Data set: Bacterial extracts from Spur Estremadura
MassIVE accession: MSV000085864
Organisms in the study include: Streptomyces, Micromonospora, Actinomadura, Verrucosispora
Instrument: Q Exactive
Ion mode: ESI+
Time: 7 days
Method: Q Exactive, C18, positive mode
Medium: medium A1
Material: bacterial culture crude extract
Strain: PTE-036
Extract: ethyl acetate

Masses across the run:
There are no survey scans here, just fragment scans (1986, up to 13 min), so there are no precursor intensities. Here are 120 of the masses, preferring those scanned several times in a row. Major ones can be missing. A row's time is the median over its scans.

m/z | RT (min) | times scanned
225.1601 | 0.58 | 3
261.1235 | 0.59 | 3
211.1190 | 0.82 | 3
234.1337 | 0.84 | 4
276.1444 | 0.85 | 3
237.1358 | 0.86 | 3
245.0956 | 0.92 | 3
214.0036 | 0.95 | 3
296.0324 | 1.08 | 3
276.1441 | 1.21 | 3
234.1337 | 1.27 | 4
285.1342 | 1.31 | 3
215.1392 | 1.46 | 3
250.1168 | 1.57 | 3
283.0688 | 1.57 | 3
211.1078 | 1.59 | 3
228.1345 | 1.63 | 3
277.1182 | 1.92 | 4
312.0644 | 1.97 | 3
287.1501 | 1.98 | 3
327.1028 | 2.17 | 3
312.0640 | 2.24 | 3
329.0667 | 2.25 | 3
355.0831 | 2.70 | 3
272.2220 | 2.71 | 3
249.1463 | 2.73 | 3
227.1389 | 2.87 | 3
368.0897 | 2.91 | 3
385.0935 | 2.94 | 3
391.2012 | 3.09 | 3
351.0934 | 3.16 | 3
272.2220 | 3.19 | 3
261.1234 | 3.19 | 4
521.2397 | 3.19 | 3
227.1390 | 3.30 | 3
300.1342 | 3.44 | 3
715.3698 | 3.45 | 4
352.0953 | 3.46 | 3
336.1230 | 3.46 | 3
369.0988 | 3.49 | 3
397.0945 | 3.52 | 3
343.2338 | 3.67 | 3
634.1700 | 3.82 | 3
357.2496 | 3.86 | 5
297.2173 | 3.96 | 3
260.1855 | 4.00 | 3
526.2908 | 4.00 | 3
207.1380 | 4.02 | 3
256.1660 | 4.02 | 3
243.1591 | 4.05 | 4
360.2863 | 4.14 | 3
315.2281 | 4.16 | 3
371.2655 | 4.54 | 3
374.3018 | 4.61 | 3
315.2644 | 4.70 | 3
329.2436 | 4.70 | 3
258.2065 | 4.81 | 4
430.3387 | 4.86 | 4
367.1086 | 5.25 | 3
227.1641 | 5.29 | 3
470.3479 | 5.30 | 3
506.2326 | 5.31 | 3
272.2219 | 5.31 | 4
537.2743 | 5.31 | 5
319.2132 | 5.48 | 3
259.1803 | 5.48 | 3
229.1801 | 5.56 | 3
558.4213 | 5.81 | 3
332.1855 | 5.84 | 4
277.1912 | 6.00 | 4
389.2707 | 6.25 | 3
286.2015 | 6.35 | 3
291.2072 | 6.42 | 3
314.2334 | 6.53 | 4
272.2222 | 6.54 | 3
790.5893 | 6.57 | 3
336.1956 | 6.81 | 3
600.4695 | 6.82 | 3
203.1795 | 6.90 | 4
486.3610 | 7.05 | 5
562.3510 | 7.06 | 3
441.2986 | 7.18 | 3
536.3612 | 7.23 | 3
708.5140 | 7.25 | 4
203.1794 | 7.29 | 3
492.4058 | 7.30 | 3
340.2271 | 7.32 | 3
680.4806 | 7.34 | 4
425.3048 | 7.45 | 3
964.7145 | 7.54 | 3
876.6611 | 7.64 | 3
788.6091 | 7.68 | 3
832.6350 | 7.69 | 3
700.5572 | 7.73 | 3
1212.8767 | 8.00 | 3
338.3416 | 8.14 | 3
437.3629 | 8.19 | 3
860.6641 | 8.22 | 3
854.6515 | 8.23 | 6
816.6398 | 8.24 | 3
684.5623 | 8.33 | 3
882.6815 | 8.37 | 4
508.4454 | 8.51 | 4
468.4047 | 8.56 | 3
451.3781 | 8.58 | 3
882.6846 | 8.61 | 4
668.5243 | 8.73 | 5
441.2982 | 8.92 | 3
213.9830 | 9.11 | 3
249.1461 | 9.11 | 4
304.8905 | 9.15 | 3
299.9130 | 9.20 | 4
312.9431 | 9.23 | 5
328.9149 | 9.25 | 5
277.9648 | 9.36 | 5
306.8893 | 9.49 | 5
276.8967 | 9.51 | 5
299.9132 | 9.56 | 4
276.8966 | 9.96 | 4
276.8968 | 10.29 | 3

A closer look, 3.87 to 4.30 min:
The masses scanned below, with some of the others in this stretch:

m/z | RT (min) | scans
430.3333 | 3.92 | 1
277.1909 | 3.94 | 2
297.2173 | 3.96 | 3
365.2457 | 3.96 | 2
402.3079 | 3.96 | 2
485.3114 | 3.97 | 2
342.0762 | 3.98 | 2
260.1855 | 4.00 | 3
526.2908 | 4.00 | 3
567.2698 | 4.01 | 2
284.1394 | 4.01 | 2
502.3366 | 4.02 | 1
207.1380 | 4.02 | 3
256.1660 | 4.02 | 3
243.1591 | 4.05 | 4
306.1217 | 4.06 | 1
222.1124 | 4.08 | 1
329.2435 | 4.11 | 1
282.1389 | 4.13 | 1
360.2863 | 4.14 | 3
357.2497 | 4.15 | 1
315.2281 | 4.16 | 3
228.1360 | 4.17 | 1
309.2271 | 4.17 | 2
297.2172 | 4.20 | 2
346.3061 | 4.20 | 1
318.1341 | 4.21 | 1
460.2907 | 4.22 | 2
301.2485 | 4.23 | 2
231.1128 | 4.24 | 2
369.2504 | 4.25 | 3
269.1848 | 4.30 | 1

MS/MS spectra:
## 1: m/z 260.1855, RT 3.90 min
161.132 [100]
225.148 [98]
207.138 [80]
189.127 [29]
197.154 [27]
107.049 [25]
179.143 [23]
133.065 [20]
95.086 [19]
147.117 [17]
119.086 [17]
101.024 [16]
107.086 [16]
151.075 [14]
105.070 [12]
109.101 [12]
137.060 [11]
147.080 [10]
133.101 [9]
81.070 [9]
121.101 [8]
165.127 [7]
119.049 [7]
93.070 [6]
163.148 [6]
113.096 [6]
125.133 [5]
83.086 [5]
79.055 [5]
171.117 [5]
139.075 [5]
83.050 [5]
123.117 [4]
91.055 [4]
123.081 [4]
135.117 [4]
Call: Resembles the [M+CH3CN+H]+ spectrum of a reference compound (CCCCCCC(O)CC=CC(=O)O, m/z 242.1751); the precursor differs by +H2O. That gives C13H26NO4+. The formula is firmer than the structure.
Fragment ions:
225.148 = C13H21O3+
207.138 = C13H19O2+
197.154 = C12H21O2+
189.127 = C13H17O+
179.143 = C12H19O+
171.117 = C13H15+
165.127 = C11H17O+
161.132 = C12H17+
147.117 = C11H15+
147.080 = C10H11O+
139.075 = C8H11O2+
137.060 = C8H9O2+
135.117 = C10H15+
133.101 = C10H13+
133.065 = C9H9O+
123.081 = C8H11O+
121.101 = C9H13+
119.086 = C9H11+
113.096 = C7H13O+
109.101 = C8H13+
107.086 = C8H11+
107.049 = C7H7O+
105.070 = C8H9+
95.086 = C7H11+
93.070 = C7H9+
91.055 = C7H7+
83.050 = C5H7O+
81.070 = C6H9+
79.055 = C6H7+

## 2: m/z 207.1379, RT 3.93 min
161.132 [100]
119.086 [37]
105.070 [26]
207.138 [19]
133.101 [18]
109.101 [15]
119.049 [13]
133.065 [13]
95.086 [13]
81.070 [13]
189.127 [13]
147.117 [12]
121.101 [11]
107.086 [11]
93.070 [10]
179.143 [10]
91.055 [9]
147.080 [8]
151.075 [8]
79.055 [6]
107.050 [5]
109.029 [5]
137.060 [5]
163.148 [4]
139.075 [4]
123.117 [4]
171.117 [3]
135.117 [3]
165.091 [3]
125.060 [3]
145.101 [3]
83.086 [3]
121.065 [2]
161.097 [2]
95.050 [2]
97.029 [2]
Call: Composition C13H19O2+; not identified further. Confidence 1.00.
Fragment ions:
207.138 = precursor
189.127 = C13H17O+
179.143 = C12H19O+
163.148 = C12H19+
161.132 = C12H17+
151.075 = C9H11O2+
147.117 = C11H15+
147.080 = C10H11O+
139.075 = C8H11O2+
137.060 = C8H9O2+
133.101 = C10H13+
133.065 = C9H9O+
123.117 = C9H15+
121.101 = C9H13+
119.086 = C9H11+
119.049 = C8H7O+
109.101 = C8H13+
109.029 = C6H5O2+
107.086 = C8H11+
107.050 = C7H7O+
105.070 = C8H9+
95.086 = C7H11+
93.070 = C7H9+
91.055 = C7H7+
81.070 = C6H9+
79.055 = C6H7+

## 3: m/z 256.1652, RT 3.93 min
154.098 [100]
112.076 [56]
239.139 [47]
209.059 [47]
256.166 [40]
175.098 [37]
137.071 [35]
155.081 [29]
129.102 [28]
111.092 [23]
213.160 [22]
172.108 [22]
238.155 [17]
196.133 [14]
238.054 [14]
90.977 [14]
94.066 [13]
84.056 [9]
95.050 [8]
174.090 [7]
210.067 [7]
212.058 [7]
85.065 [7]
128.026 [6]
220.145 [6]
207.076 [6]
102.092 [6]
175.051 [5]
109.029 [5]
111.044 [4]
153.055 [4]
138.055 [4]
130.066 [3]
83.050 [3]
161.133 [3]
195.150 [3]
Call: Ion formula probably C12H22N3O3+. Confidence 0.75.
Fragment ions:
256.166 = precursor
239.139 = C12H19N2O3+
238.155 = C12H20N3O2+
220.145 = C12H18N3O+
213.160 = C11H21N2O2+
196.133 = C11H18NO2+
172.108 = C7H14N3O2+
155.081 = C7H11N2O2+
154.098 = C7H12N3O+
137.071 = C7H9N2O+
129.102 = C6H13N2O+
112.076 = C6H10NO+
111.092 = C6H11N2+
111.044 = C6H7O2+
109.029 = C6H5O2+
102.092 = C5H12NO+
95.050 = C6H7O+
94.066 = C6H8N+
85.065 = C5H9O+
84.056 = C3H6N3+

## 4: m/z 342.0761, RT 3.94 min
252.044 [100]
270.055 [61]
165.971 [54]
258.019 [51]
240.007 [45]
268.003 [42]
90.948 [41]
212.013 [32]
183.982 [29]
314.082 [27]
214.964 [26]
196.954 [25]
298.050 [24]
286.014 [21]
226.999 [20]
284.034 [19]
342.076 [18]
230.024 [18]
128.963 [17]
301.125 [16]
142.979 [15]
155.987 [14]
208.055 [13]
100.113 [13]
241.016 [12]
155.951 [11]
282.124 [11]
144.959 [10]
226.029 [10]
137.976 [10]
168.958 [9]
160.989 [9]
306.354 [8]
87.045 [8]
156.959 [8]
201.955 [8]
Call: Likely iron adduct ion: FeC14H22O6+. A better scan would help confirm this. Confidence 0.86.

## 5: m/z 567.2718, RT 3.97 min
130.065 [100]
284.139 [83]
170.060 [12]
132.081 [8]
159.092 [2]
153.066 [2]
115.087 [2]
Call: Composition C32H35N6O4+; not identified further. Confidence 1.00.
Fragment ions:
284.139 = C16H18N3O2+
170.060 = C11H8NO+
132.081 = C9H10N+
130.065 = C9H8N+

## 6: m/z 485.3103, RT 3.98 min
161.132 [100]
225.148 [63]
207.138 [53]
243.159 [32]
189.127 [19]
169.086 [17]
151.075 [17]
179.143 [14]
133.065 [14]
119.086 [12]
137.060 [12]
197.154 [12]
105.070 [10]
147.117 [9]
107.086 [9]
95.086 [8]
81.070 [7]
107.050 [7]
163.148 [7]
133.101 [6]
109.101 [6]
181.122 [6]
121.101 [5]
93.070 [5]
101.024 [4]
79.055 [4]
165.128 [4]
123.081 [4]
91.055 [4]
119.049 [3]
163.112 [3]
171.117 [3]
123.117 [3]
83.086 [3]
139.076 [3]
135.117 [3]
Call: Composition C26H45O8+; not identified further. Confidence 0.95.
Fragment ions:
243.159 = C13H23O4+
225.148 = C13H21O3+
207.138 = C13H19O2+
197.154 = C12H21O2+
189.127 = C13H17O+
181.122 = C11H17O2+
179.143 = C12H19O+
169.086 = C9H13O3+
163.148 = C12H19+
161.132 = C12H17+
151.075 = C9H11O2+
147.117 = C11H15+
137.060 = C8H9O2+
133.101 = C10H13+
133.065 = C9H9O+
121.101 = C9H13+
119.086 = C9H11+
109.101 = C8H13+
107.086 = C8H11+
107.050 = C7H7O+
105.070 = C8H9+
101.024 = C4H5O3+
95.086 = C7H11+
93.070 = C7H9+
81.070 = C6H9+

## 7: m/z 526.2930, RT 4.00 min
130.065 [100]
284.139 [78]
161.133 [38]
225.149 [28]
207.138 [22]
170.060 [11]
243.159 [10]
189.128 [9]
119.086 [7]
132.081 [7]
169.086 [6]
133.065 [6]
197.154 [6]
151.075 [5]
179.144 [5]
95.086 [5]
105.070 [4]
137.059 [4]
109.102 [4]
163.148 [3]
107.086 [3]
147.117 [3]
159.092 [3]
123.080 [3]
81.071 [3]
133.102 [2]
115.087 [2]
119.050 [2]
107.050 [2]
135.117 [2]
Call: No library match. Tentative formulas, best first: C27H45NO7P+ 0.69. If right, neutral C27H44NO7P, [M+H]+. If C27H45NO7P+: peaks explained: 243.159 C13H23O4+, 225.149 C13H21O3+, 207.138 C13H19O2+, 197.154 C12H21O2+, 189.128 C13H17O+, 179.144 C12H19O+, 170.060 C11H8NO+, 169.086 C9H13O3+, 161.133 C12H17+, 151.075 C9H11O2+, 133.065 C9H9O+, 132.081 C9H10N+, 130.065 C9H8N+, 119.086 C9H11+, 105.070 C8H9+, 95.086 C7H11+.

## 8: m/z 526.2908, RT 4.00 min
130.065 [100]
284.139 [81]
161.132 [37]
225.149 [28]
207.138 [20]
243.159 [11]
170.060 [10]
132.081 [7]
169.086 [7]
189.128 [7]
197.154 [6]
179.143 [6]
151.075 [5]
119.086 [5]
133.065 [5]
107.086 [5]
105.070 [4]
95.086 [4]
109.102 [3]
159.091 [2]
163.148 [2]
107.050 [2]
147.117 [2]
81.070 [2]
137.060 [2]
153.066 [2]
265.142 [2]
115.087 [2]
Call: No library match. Tentative formulas, best first: C29H40N3O6+ 0.48. Fragments with one fitting formula: 161.132 C12H17+, 132.081 C9H10N+, 130.065 C9H8N+. Often a marker: 130.065 (indole methylene); isomers are possible.

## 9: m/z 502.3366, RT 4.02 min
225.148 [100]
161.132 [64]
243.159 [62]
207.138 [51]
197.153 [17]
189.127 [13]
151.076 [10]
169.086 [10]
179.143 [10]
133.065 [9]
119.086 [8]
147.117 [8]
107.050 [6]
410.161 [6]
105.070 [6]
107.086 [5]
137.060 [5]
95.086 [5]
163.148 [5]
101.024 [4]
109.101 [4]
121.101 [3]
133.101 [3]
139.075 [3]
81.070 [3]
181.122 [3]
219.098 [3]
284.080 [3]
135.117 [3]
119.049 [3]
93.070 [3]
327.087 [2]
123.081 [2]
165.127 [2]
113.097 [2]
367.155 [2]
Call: Ion formula probably C26H48NO8+. Confidence 0.57.
Fragment ions:
243.159 = C13H23O4+
225.148 = C13H21O3+
207.138 = C13H19O2+
197.153 = C12H21O2+
189.127 = C13H17O+
179.143 = C12H19O+
169.086 = C9H13O3+
163.148 = C12H19+
161.132 = C12H17+
151.076 = C9H11O2+
147.117 = C11H15+
137.060 = C8H9O2+
133.065 = C9H9O+
119.086 = C9H11+
109.101 = C8H13+
107.086 = C8H11+
107.050 = C7H7O+
105.070 = C8H9+
101.024 = C4H5O3+
95.086 = C7H11+

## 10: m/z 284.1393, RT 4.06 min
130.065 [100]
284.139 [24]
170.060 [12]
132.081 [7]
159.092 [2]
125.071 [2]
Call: Level 2: cyclo(L-Trp-L-Pro) | C16H17N3O2 | [M+H]+ | O=C1NC(Cc2c[nH]c3ccccc23)C(=O)N2CCCC12. Belongs to Organic acids and derivatives / Carboxylic acids and derivatives.
Fragment ions:
284.139 = precursor
170.060 = C11H8NO+
159.092 = C10H11N2+ tryptophan immonium
132.081 = C9H10N+ (piece *Cc1c[nH]c2ccccc12)
130.065 = C9H8N+ indolylmethyl (quinolinium)
125.071 = C6H9N2O+

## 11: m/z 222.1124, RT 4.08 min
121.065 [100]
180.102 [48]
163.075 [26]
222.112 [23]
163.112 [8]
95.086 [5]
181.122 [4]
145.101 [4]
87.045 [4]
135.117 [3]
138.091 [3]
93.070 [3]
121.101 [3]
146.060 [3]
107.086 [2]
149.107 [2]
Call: Likely formula C12H15NO3 ([M+H]+, ion C12H16NO3+). Confidence 0.95.
Fragment ions:
222.112 = precursor
180.102 = C10H14NO2+
163.112 = C11H15O+
163.075 = C10H11O2+
121.065 = C8H9O+
95.086 = C7H11+
Possible structures for C12H15NO3 [M+H]+ (probability):
N,O-Diacetyltyramine, CC(=O)NCCc1ccc(OC(C)=O)cc1: 43%
not listed: 57%

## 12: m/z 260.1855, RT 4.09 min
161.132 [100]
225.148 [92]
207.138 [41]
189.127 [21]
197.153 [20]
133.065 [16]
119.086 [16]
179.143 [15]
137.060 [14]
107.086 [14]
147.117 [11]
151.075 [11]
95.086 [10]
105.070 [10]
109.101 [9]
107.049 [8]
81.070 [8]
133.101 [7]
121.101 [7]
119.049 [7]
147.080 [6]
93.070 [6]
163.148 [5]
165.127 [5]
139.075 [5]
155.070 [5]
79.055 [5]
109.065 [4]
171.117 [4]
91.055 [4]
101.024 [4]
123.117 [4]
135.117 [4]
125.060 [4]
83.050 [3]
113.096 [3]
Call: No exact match. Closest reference: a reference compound, CCCCCCC(O)CC=CC(=O)O ([M+CH3CN+H]+ 242.1751), shifted by +18.0106 (+H2O). Ion formula C13H26NO4+. Treat the relationship as a lead only.
Fragment ions:
225.148 = C13H21O3+
207.138 = C13H19O2+
197.153 = C12H21O2+
189.127 = C13H17O+
179.143 = C12H19O+
171.117 = C13H15+
165.127 = C11H17O+
161.132 = C12H17+
147.117 = C11H15+
147.080 = C10H11O+
139.075 = C8H11O2+
137.060 = C8H9O2+
135.117 = C10H15+
133.101 = C10H13+
133.065 = C9H9O+
125.060 = C7H9O2+
121.101 = C9H13+
119.086 = C9H11+
113.096 = C7H13O+
109.101 = C8H13+
109.065 = C7H9O+
107.086 = C8H11+
107.049 = C7H7O+
105.070 = C8H9+
95.086 = C7H11+
93.070 = C7H9+
91.055 = C7H7+
83.050 = C5H7O+
81.070 = C6H9+
79.055 = C6H7+

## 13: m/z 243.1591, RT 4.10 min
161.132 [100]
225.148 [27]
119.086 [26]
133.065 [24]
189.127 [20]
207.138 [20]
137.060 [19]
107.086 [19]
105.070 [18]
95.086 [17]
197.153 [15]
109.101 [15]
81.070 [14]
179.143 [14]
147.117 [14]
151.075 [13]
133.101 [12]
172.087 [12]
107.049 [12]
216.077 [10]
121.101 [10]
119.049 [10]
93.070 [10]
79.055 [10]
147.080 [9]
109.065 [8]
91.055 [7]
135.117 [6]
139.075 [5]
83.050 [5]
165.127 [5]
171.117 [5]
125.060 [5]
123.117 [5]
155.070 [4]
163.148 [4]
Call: Composition C13H23O4+; not identified further. Confidence 1.00.
Fragment ions:
225.148 = C13H21O3+
207.138 = C13H19O2+
197.153 = C12H21O2+
189.127 = C13H17O+
179.143 = C12H19O+
171.117 = C13H15+
165.127 = C11H17O+
163.148 = C12H19+
161.132 = C12H17+
155.070 = C8H11O3+
147.117 = C11H15+
147.080 = C10H11O+
139.075 = C8H11O2+
135.117 = C10H15+
133.101 = C10H13+
133.065 = C9H9O+
125.060 = C7H9O2+
123.117 = C9H15+
121.101 = C9H13+
119.086 = C9H11+
119.049 = C8H7O+
109.101 = C8H13+
109.065 = C7H9O+
107.086 = C8H11+
107.049 = C7H7O+
105.070 = C8H9+
95.086 = C7H11+
93.070 = C7H9+
91.055 = C7H7+
83.050 = C5H7O+
81.070 = C6H9+
79.055 = C6H7+

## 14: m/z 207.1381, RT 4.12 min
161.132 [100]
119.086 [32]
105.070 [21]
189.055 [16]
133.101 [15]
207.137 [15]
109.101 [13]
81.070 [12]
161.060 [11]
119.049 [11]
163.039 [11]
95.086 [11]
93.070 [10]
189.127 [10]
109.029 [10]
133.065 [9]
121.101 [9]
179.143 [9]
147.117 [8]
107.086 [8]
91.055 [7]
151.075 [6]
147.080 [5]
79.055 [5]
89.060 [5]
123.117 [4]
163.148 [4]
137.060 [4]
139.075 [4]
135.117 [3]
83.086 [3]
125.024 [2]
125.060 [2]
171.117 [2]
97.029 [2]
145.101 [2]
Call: Composition C13H19O2+; not identified further. Confidence 1.00.
Fragment ions:
207.137 = precursor
189.127 = C13H17O+
179.143 = C12H19O+
163.148 = C12H19+
161.132 = C12H17+
151.075 = C9H11O2+
147.117 = C11H15+
147.080 = C10H11O+
133.101 = C10H13+
133.065 = C9H9O+
123.117 = C9H15+
121.101 = C9H13+
119.086 = C9H11+
119.049 = C8H7O+
109.101 = C8H13+
109.029 = C6H5O2+
107.086 = C8H11+
105.070 = C8H9+
95.086 = C7H11+
93.070 = C7H9+
91.055 = C7H7+
81.070 = C6H9+
79.055 = C6H7+

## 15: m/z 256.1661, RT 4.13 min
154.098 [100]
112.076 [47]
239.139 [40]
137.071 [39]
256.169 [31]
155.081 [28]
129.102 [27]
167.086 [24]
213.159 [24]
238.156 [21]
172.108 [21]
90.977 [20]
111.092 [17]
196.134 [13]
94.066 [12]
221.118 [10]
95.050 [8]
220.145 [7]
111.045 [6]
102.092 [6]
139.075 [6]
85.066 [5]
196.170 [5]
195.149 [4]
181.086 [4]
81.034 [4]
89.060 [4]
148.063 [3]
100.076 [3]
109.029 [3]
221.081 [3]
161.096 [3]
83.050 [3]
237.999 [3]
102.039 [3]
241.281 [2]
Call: Ion formula probably C12H22N3O3+. Confidence 0.75.
Fragment ions:
256.169 = precursor
239.139 = C12H19N2O3+
238.156 = C12H20N3O2+
220.145 = C12H18N3O+
213.159 = C11H21N2O2+
196.134 = C11H18NO2+
195.149 = C11H19N2O+
172.108 = C7H14N3O2+
155.081 = C7H11N2O2+
154.098 = C7H12N3O+
137.071 = C7H9N2O+
129.102 = C6H13N2O+
112.076 = C6H10NO+
111.092 = C6H11N2+
111.045 = C6H7O2+
102.092 = C5H12NO+
95.050 = C6H7O+
94.066 = C6H8N+
85.066 = C5H9O+

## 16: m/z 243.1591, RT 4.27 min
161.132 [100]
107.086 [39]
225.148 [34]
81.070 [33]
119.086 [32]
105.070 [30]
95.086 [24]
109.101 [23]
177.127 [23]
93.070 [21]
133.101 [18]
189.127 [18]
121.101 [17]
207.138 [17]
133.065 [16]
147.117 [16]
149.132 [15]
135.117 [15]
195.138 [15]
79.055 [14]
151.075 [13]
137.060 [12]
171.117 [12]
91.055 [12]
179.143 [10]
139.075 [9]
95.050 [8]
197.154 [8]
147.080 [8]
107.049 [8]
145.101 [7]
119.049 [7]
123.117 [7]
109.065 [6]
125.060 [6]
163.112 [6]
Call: Composition C13H23O4+; not identified further. Confidence 1.00.
Fragment ions:
225.148 = C13H21O3+
207.138 = C13H19O2+
197.154 = C12H21O2+
195.138 = C12H19O2+
189.127 = C13H17O+
179.143 = C12H19O+
177.127 = C12H17O+
171.117 = C13H15+
163.112 = C11H15O+
161.132 = C12H17+
149.132 = C11H17+
147.117 = C11H15+
147.080 = C10H11O+
145.101 = C11H13+
139.075 = C8H11O2+
135.117 = C10H15+
133.101 = C10H13+
133.065 = C9H9O+
125.060 = C7H9O2+
123.117 = C9H15+
121.101 = C9H13+
119.086 = C9H11+
119.049 = C8H7O+
109.101 = C8H13+
109.065 = C7H9O+
107.086 = C8H11+
107.049 = C7H7O+
105.070 = C8H9+
95.086 = C7H11+
95.050 = C6H7O+
93.070 = C7H9+
91.055 = C7H7+
81.070 = C6H9+
79.055 = C6H7+

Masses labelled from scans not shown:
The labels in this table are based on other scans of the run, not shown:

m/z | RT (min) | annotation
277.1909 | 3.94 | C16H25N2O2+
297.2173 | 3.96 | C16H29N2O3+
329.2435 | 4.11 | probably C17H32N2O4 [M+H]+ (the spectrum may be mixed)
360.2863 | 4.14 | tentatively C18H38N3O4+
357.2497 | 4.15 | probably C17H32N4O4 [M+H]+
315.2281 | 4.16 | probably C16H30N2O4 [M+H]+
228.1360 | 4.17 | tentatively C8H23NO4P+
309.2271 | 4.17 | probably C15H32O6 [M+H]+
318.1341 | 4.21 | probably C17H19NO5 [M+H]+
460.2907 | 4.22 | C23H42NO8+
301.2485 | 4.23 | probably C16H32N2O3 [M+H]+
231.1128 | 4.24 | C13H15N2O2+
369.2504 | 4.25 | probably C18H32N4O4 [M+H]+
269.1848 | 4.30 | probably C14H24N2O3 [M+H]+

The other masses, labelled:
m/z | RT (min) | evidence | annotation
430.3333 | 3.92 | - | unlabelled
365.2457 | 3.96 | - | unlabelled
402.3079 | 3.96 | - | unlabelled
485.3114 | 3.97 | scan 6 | C26H45O8+
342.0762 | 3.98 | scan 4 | probably an iron adduct ion
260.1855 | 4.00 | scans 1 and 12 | C13H26NO4+
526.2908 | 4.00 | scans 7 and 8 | unlabelled
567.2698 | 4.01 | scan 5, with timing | probably [2M+H]+ of the molecule that gives 284.1394 (putatively cyclo(L-Trp-L-Pro))
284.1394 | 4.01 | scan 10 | putatively cyclo(L-Trp-L-Pro), C16H17N3O2 [M+H]+
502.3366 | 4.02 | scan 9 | tentatively C26H48NO8+
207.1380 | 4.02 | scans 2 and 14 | C13H19O2+
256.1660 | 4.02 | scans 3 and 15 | tentatively C12H22N3O3+
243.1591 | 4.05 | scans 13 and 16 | C13H23O4+
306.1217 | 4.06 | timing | probably [M+Na]+ of the molecule that gives 284.1394 (putatively cyclo(L-Trp-L-Pro))
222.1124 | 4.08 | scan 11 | probably C12H15NO3 [M+H]+
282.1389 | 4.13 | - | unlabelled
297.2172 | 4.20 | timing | probably [M+H-H2O]+ of the molecule that gives 315.2281 (C16H30N2O4)
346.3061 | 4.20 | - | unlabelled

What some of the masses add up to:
- At 4.01 min, 3 masses probably come from one molecule, putatively cyclo(L-Trp-L-Pro) (C16H17N3O2): 284.1394 [M+H]+, 306.1217 [M+Na]+ and 567.2698 [2M+H]+.
- At 4.16 min, 2 masses probably come from one molecule, C16H30N2O4: 315.2281 [M+H]+ and 297.2172 [M+H-H2O]+.